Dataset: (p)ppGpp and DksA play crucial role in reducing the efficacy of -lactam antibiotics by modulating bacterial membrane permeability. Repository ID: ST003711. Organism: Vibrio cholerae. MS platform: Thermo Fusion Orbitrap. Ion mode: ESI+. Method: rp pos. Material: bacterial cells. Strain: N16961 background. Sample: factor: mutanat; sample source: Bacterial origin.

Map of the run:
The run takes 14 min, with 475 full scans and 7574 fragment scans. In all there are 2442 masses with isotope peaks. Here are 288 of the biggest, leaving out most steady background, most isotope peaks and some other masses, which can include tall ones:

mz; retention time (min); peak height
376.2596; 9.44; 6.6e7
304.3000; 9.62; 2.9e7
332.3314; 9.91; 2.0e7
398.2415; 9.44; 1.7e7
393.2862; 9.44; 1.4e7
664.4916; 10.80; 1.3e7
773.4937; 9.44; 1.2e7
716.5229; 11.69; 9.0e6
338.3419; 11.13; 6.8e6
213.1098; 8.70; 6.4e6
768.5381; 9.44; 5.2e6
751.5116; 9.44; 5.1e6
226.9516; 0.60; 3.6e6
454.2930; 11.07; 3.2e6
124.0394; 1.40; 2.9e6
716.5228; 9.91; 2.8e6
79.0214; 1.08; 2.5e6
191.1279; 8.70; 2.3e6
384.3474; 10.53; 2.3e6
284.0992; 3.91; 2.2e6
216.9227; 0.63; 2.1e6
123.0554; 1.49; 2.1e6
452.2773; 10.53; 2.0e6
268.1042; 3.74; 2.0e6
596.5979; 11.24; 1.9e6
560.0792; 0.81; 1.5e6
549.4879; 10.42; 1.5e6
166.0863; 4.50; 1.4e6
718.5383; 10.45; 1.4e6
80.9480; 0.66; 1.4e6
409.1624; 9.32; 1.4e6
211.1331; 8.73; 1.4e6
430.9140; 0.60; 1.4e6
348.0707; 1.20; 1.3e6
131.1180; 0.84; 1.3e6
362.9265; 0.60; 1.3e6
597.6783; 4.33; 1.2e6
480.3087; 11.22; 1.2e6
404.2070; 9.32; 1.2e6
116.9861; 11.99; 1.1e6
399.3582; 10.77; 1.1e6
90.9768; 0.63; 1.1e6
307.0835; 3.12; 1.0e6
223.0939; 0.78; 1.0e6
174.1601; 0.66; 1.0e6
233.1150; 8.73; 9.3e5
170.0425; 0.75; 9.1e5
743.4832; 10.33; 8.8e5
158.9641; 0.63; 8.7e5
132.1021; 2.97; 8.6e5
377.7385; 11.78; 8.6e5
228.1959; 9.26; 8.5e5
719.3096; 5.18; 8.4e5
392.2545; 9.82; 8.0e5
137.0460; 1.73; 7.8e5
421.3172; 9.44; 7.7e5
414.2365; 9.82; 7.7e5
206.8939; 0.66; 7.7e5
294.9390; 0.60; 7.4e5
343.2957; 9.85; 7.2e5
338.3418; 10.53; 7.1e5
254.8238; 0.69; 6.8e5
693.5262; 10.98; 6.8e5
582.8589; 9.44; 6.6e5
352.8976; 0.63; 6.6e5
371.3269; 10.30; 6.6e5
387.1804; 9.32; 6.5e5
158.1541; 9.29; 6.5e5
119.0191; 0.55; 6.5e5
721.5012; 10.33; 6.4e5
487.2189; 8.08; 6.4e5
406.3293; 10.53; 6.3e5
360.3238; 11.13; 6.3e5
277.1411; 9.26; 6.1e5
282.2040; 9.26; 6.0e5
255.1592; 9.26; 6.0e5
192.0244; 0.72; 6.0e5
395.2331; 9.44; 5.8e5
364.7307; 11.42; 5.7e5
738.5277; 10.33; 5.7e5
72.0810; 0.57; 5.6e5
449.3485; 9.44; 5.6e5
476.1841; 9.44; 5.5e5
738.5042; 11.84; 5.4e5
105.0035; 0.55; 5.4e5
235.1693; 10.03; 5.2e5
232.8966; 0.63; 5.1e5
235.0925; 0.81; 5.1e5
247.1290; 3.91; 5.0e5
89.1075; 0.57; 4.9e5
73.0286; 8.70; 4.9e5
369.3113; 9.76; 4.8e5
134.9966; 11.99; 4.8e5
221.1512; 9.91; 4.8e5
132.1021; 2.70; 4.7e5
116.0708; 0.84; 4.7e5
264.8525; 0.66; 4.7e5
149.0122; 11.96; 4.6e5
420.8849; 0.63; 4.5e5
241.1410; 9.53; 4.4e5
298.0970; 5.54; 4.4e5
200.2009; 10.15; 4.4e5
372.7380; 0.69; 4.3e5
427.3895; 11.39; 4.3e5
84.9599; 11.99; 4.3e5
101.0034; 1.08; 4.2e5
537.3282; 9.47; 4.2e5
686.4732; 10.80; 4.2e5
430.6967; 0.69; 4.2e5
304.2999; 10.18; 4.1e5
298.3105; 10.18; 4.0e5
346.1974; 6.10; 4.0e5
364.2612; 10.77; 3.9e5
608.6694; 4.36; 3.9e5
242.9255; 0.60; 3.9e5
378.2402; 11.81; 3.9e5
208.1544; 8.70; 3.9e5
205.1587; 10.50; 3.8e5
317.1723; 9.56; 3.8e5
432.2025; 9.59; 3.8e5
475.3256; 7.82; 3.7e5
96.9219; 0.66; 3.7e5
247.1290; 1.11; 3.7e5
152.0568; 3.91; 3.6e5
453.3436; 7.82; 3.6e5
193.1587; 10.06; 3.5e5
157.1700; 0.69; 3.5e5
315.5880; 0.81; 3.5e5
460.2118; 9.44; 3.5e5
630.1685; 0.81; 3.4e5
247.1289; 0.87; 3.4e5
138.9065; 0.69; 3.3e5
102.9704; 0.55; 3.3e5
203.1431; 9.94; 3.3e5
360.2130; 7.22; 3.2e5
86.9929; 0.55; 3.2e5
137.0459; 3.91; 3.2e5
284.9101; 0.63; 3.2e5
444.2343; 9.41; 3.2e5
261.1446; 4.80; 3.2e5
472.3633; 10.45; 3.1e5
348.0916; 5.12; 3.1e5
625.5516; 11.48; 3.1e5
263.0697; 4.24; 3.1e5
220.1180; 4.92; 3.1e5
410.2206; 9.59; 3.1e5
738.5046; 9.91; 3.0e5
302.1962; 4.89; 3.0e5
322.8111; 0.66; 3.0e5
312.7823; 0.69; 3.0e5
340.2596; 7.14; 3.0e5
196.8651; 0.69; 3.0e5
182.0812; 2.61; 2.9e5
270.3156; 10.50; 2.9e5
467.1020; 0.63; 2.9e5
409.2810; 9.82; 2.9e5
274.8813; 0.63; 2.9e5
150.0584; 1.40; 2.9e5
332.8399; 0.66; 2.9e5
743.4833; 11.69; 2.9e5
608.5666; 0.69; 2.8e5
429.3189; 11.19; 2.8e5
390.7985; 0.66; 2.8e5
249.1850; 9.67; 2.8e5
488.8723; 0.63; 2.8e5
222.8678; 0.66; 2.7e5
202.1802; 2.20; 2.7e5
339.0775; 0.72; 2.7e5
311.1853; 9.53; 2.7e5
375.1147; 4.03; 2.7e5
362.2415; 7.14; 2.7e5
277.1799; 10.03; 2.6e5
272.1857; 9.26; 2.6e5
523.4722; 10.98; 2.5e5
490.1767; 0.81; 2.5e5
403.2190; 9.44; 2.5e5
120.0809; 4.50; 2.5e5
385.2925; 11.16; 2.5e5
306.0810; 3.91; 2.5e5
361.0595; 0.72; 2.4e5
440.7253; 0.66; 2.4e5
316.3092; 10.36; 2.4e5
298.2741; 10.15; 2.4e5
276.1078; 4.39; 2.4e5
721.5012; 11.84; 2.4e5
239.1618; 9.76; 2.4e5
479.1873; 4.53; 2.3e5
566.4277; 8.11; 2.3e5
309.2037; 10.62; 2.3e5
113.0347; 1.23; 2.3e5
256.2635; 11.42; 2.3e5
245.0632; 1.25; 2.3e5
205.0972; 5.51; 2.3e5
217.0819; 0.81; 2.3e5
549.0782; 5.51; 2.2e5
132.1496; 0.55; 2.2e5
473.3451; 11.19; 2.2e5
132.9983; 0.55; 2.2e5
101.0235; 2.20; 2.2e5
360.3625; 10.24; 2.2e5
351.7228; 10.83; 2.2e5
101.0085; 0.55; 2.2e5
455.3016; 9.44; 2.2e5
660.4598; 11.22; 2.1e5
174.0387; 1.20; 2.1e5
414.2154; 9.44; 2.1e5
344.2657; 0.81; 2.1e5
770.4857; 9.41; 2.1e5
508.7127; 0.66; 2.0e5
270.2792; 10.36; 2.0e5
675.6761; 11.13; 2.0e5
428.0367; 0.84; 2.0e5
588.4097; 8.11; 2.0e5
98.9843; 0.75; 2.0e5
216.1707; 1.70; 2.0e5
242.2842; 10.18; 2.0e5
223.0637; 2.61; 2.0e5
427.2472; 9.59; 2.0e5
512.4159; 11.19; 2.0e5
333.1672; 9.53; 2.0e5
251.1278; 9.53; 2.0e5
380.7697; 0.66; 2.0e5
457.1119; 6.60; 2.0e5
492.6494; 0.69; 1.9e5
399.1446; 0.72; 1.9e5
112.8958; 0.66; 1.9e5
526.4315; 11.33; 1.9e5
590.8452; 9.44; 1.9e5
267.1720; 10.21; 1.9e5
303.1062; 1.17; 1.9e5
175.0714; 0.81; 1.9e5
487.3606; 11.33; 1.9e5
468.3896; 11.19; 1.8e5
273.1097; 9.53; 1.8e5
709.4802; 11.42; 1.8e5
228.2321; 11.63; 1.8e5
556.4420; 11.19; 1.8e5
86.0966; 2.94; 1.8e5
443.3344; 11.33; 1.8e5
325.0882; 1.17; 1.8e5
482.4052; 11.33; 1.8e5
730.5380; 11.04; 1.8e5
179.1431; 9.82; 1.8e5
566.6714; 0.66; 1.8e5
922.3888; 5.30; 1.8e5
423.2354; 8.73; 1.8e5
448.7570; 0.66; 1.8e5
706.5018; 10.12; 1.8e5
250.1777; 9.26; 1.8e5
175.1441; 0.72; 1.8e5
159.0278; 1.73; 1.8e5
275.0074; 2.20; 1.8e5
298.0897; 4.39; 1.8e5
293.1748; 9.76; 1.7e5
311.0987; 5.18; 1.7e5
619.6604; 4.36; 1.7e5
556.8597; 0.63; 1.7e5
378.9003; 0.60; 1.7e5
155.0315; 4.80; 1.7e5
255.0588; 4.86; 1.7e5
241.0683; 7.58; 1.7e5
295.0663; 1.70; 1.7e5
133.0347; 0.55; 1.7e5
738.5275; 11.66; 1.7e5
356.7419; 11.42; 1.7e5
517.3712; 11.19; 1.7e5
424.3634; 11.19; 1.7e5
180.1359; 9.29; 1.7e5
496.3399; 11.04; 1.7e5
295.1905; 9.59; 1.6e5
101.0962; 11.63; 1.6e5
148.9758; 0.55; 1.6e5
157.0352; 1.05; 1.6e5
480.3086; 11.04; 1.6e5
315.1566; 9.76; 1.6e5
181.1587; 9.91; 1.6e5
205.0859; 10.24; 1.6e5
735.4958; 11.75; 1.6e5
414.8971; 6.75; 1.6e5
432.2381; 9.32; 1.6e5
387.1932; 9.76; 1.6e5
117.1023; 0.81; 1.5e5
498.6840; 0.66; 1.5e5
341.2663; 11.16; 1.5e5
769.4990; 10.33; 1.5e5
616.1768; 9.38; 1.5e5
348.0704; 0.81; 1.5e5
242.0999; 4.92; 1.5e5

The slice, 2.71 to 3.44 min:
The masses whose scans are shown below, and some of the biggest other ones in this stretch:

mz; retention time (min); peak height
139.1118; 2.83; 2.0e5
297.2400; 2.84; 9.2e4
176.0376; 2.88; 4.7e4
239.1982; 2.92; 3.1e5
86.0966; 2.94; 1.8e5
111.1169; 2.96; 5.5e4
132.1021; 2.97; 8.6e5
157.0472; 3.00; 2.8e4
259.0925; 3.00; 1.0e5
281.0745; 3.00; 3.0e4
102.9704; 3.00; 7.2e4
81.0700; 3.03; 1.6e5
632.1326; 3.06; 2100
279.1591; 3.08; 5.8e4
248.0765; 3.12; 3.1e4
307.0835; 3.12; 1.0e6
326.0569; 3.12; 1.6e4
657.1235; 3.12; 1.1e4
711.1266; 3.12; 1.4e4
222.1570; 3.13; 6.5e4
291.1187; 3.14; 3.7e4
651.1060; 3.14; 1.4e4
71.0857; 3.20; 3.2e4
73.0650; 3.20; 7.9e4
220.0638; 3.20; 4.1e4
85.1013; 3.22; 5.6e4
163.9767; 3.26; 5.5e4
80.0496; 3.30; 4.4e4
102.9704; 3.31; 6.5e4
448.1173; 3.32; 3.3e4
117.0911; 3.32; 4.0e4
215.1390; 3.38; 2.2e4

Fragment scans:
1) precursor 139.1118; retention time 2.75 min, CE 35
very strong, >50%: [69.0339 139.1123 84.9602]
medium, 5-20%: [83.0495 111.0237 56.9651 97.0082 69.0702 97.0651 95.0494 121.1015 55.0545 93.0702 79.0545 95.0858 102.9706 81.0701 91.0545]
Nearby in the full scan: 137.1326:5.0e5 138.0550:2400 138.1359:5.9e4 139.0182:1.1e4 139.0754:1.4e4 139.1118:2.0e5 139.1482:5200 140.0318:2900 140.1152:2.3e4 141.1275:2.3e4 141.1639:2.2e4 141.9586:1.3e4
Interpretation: Mass differences fit H2O to 121.1015, C3H6 to 97.0651, C2H6O to 93.0702, C4H8 to 83.0495. Likely formula C9H14O ([M+H]+, ion C9H15O+). Class: Organooxygen compounds.
Candidates for C9H14O [M+H]+, with the chance of each: Isophorone, CC1=CC(=O)CC(C)(C)C1 49%; 3,4,5-trimethylcyclohex-2-en-1-one, CC1=CC(=O)CC(C)C1C 9%; 3,5-dimethylcyclohept-2-en-1-one, CC1=CC(=O)CCC(C)C1 5%; 5-ethyl-3-methylcyclohex-2-en-1-one, CCC1CC(=O)C=C(C)C1 5%; other 32%

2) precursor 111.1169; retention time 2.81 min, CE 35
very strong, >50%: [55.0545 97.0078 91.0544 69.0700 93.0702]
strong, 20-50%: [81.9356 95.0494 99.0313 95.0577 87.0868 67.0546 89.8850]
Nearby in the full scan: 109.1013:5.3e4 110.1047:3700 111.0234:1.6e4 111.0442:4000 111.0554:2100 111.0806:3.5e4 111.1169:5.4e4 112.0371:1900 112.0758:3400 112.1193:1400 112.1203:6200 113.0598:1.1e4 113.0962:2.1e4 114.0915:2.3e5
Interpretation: Mass differences fit C3H6 to 69.0700, C4H8 to 55.0545. Composition C8H15+; not identified further. Some main peaks are unassigned, so the spectrum may be mixed. The spectrum may be mixed.

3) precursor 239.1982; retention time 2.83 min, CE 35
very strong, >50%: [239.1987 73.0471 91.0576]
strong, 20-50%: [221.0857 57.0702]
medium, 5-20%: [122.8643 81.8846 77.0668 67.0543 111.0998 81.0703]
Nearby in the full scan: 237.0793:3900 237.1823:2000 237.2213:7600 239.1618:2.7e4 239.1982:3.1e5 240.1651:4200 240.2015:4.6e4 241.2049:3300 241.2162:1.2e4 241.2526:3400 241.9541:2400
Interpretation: Likely siloxane background ion.

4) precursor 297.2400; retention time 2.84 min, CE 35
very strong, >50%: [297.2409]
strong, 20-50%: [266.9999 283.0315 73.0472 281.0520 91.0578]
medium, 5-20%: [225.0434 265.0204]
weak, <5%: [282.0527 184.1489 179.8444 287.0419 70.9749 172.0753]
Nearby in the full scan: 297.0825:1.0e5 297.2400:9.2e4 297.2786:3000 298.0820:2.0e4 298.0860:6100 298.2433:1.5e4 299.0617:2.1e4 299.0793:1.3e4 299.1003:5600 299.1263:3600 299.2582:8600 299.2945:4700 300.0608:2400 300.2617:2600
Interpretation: Composition C16H34NaO3+; not identified further. This ion alone may not settle the call. Some main peaks are unassigned, so the spectrum may be mixed. The spectrum may be mixed.

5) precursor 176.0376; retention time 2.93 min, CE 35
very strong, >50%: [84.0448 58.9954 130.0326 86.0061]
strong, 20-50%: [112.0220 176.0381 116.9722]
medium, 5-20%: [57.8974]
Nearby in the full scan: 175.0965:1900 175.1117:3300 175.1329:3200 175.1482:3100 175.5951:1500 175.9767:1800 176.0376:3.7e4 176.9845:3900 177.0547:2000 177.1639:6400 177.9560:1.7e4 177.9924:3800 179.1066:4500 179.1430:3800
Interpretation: Composition C6H10NO3S+; not identified further. Class: Carboxylic acids and derivatives.
Candidates for C6H9NO3S [M+H]+, with the chance of each: 2-acetyl-1,3-thiazolidine-4-carboxylic acid, CC(=O)C1NC(C(=O)O)CS1 26%; O=CCC1NC(C(=O)O)CS1 (in silico) 5%; O=CC=CNC(CS)C(=O)O (in silico) 3%; other 66%

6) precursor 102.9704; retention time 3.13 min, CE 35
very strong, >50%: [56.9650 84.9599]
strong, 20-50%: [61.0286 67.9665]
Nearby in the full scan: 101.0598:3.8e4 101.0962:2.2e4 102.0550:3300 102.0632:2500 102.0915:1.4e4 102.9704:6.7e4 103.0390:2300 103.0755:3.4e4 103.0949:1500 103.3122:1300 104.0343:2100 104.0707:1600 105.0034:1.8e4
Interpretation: Likely inorganic or metal-containing ion. This scan alone may not settle the call.

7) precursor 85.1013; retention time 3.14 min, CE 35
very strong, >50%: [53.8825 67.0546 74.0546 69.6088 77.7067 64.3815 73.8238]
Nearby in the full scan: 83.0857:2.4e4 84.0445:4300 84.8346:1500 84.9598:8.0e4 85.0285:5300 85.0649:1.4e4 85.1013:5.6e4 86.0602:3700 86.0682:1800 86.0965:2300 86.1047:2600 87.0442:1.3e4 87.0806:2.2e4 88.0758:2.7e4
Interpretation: Tentative composition C6H13+. This scan alone may not settle the call. Some main peaks are unassigned, so the spectrum may be mixed. The spectrum may be mixed.

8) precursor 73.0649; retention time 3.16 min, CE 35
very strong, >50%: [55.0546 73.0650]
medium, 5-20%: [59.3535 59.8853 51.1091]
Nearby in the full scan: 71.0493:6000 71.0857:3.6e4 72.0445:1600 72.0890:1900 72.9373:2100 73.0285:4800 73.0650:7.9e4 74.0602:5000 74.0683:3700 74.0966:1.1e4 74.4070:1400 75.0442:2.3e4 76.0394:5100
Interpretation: Mass differences fit H2O to 55.0546. Composition C4H9O+; not identified further. This scan alone may not settle the call.
Candidates for C4H8O [M+H]+, with the chance of each: 2-methylpropanal, CC(C)C=O 13%; Butanone, CCC(C)=O 6%; Butanal, CCCC=O 3%; other 78%

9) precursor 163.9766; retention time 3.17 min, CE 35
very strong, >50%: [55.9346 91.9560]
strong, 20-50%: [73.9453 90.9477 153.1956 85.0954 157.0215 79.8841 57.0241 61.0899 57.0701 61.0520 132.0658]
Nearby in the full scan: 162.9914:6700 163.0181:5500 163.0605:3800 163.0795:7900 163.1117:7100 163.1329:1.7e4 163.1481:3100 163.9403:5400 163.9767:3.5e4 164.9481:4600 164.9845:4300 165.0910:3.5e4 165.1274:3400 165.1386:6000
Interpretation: Likely inorganic or metal-containing ion. This scan alone may not settle the call.

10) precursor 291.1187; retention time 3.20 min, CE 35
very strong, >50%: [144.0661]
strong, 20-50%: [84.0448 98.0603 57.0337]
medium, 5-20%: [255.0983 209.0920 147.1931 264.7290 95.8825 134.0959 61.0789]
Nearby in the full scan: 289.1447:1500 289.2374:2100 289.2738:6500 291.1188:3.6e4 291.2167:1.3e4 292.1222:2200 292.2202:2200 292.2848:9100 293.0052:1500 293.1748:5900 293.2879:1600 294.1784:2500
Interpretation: Mass differences fit 2 H2O to 255.0983. Tentative composition C11H19N2O7+. Class: Carboxylic acids and derivatives.
Candidates for C11H18N2O7 [M+H]+, with the chance of each: 2-[[(4S)-4-amino-4-carboxybutanoyl]amino]hexanedioic acid, NC(CCC(=O)NC(CCCC(=O)O)C(=O)O)C(=O)O (in silico) 11%; O=CC(NC(=O)C1CCC(=O)N1)C(O)C(O)C(O)CO 3%; other 86%

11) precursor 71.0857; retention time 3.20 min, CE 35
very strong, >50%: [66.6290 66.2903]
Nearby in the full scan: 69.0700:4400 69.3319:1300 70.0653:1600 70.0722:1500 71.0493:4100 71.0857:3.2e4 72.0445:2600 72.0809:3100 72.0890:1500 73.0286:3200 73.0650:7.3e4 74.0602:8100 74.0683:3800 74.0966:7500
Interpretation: Composition C5H11+; not identified further. Possibly formed in the source. Some main peaks are unassigned, so the spectrum may be mixed.

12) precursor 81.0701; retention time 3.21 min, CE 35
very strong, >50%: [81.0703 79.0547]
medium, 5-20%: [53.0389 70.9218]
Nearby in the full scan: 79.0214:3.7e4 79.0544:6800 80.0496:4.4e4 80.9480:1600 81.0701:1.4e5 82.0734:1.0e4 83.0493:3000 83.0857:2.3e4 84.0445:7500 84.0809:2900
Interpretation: Mass differences fit C2H4 to 53.0389. Tentative composition C6H9+.

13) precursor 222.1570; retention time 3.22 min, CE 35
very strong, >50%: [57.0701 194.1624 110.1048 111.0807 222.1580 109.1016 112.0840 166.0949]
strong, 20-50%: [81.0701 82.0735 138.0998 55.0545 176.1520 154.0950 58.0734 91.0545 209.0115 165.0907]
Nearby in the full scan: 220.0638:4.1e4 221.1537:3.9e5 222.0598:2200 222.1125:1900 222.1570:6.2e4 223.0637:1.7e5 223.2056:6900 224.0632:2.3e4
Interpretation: Mass differences fit CO to 194.1624, CH2O2 to 176.1520, C4H8 to 166.0949, C5H8 to 154.0950. Composition C14H21O2+; not identified further. What was isolated is the M+1 isotope of that ion.

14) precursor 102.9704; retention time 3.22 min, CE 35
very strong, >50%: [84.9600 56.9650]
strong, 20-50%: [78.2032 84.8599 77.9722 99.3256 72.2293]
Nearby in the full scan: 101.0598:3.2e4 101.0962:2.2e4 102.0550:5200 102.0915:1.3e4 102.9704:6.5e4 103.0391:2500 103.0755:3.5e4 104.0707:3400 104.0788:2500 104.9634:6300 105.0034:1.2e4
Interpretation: Likely inorganic or metal-containing ion. This scan alone may not settle the call.

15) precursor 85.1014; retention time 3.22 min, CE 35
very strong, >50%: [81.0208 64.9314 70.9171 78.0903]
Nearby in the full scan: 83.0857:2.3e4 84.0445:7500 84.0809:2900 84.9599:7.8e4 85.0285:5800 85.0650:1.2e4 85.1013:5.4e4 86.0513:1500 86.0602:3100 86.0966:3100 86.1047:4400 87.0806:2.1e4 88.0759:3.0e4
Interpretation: Tentative composition C6H13+. Some main peaks are unassigned, so the spectrum may be mixed. The spectrum may be mixed.

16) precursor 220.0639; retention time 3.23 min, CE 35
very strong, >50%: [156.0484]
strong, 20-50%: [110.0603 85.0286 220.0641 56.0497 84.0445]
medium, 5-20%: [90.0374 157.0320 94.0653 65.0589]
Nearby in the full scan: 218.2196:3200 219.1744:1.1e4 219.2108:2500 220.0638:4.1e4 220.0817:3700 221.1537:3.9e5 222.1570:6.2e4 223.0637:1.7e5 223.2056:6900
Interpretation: Likely formula C8H13NO4S ([M+H]+, ion C8H14NO4S+). Class: Carboxylic acids and derivatives.
Candidates for C8H13NO4S [M+H]+, with the chance of each: O=C(O)C=CCNC(CCS)C(=O)O (in silico) 17%; O=C(O)CCC1NC(C(=O)O)CCS1 (in silico) 3%; other 80%

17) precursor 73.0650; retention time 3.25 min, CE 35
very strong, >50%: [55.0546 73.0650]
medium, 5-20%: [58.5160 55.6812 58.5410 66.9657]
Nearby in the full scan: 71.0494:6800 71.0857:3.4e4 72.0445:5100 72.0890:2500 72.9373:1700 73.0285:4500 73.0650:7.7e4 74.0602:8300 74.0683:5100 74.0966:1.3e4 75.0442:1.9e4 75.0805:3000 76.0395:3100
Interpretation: Mass differences fit H2O to 55.0546. Likely formula C4H8O ([M+H]+, ion C4H9O+). Class: Organooxygen compounds.
Candidates for C4H8O [M+H]+, with the chance of each: 2-methylpropanal, CC(C)C=O 15%; Butanone, CCC(C)=O 15%; Butanal, CCCC=O 15%; other 55%

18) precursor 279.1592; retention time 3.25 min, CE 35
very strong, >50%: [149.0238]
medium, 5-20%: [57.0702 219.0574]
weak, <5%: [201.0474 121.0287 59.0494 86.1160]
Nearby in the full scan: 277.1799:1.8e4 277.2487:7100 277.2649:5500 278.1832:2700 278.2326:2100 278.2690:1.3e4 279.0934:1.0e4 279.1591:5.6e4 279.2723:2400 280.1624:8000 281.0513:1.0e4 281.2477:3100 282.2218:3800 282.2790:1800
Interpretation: [M+H]+ of C16H22O4; probably Dibutyl phthalate, CCCCOC(=O)c1ccccc1C(=O)OCCCC or a near isomer. Class: Benzene and substituted derivatives.

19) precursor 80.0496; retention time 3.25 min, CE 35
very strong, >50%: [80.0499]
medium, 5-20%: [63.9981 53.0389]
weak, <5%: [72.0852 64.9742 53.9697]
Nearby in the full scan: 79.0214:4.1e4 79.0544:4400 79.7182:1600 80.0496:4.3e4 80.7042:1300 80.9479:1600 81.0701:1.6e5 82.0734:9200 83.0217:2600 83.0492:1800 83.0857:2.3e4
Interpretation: Mass differences fit HCN to 53.0389. Tentative composition C5H6N+.

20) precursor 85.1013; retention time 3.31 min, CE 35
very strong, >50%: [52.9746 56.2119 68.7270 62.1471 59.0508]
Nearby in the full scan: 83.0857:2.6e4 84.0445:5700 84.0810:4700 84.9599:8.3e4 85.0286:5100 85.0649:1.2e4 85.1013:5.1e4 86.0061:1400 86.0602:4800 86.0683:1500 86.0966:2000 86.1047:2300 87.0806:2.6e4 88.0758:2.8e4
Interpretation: Composition C6H13+; not identified further. Possibly formed in the source. Some main peaks are unassigned, so the spectrum may be mixed. The spectrum may be mixed.

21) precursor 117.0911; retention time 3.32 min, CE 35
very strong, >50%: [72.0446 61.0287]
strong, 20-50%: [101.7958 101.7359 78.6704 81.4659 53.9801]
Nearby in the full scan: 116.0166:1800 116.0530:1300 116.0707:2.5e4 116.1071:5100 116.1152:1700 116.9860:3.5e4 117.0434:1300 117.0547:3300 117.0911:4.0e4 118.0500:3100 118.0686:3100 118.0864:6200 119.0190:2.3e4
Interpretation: Mass differences fit C4H8 to 61.0287. Likely formula C6H12O2 ([M+H]+, ion C6H13O2+). Some main peaks are unassigned, so the spectrum may be mixed. The spectrum may be mixed.

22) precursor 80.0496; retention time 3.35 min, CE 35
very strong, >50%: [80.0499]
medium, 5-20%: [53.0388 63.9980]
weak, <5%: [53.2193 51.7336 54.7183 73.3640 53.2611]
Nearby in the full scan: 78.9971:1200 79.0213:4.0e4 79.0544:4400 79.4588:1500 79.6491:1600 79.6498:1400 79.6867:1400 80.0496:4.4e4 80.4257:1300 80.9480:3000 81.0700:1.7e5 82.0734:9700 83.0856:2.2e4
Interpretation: Mass differences fit HCN to 53.0388. Tentative composition C5H6N+.

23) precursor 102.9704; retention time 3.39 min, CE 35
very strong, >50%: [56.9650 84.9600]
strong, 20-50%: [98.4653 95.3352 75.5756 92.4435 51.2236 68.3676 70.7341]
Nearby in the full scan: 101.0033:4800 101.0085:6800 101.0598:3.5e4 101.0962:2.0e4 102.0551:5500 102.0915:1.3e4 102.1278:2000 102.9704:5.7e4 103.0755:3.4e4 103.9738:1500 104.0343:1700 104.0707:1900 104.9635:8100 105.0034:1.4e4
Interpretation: Likely inorganic or metal-containing ion.

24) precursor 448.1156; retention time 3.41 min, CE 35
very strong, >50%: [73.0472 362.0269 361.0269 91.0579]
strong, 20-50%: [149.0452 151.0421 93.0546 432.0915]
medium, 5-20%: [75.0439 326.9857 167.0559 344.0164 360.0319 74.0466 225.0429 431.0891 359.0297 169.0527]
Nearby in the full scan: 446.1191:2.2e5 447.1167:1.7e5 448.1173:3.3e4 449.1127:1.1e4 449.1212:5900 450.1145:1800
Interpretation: Likely metal adduct ion.

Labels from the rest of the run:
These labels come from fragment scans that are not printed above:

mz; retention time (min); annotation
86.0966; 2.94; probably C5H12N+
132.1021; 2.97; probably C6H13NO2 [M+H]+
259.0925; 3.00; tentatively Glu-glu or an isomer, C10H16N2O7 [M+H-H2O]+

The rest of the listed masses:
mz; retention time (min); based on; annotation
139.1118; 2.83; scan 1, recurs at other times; probably C9H14O [M+H]+ (perhaps background, or a peak's tail)
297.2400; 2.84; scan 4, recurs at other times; probably C16H34NaO3+ (the spectrum may be mixed) (perhaps background, or a peak's tail)
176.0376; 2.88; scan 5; C6H10NO3S+
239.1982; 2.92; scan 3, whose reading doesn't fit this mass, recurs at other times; unlabelled (perhaps background, or a peak's tail)
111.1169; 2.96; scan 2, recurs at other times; probably C8H15+ (the spectrum may be mixed) (perhaps background, or a peak's tail)
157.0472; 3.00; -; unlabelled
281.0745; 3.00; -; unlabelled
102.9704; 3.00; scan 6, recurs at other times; probably an inorganic or metal-containing ion (perhaps background, or a peak's tail)
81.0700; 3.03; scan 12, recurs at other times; tentatively C6H9+ (perhaps background, or a peak's tail)
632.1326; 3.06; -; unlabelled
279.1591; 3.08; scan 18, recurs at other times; likely Dibutyl phthalate or an isomer, C16H22O4 [M+H]+, usually a lab contaminant (perhaps background, or a peak's tail)
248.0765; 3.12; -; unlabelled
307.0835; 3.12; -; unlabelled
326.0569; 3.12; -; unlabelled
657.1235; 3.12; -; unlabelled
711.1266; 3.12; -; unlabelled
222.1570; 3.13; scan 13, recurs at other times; perhaps an isotope peak of C14H21O2+ (perhaps background, or a peak's tail)
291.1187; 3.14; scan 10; tentatively C11H19N2O7+
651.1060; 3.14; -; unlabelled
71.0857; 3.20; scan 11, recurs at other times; probably C5H11+ (the spectrum may be mixed) (perhaps background, or a peak's tail)
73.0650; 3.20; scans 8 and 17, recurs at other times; probably C4H8O [M+H]+ (perhaps background, or a peak's tail)
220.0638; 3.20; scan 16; probably C8H13NO4S [M+H]+
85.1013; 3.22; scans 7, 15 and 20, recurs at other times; tentatively C6H13+ (the spectrum may be mixed) (perhaps background, or a peak's tail)
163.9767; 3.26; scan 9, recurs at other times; probably an inorganic or metal-containing ion (perhaps background, or a peak's tail)
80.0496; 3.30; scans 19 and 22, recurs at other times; tentatively C5H6N+ (perhaps background, or a peak's tail)
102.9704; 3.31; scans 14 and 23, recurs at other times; probably an inorganic or metal-containing ion (perhaps background, or a peak's tail)
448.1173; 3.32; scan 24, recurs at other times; probably a metal adduct ion (perhaps background, or a peak's tail)
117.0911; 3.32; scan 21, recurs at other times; probably C6H12O2 [M+H]+ (the spectrum may be mixed) (perhaps background, or a peak's tail)
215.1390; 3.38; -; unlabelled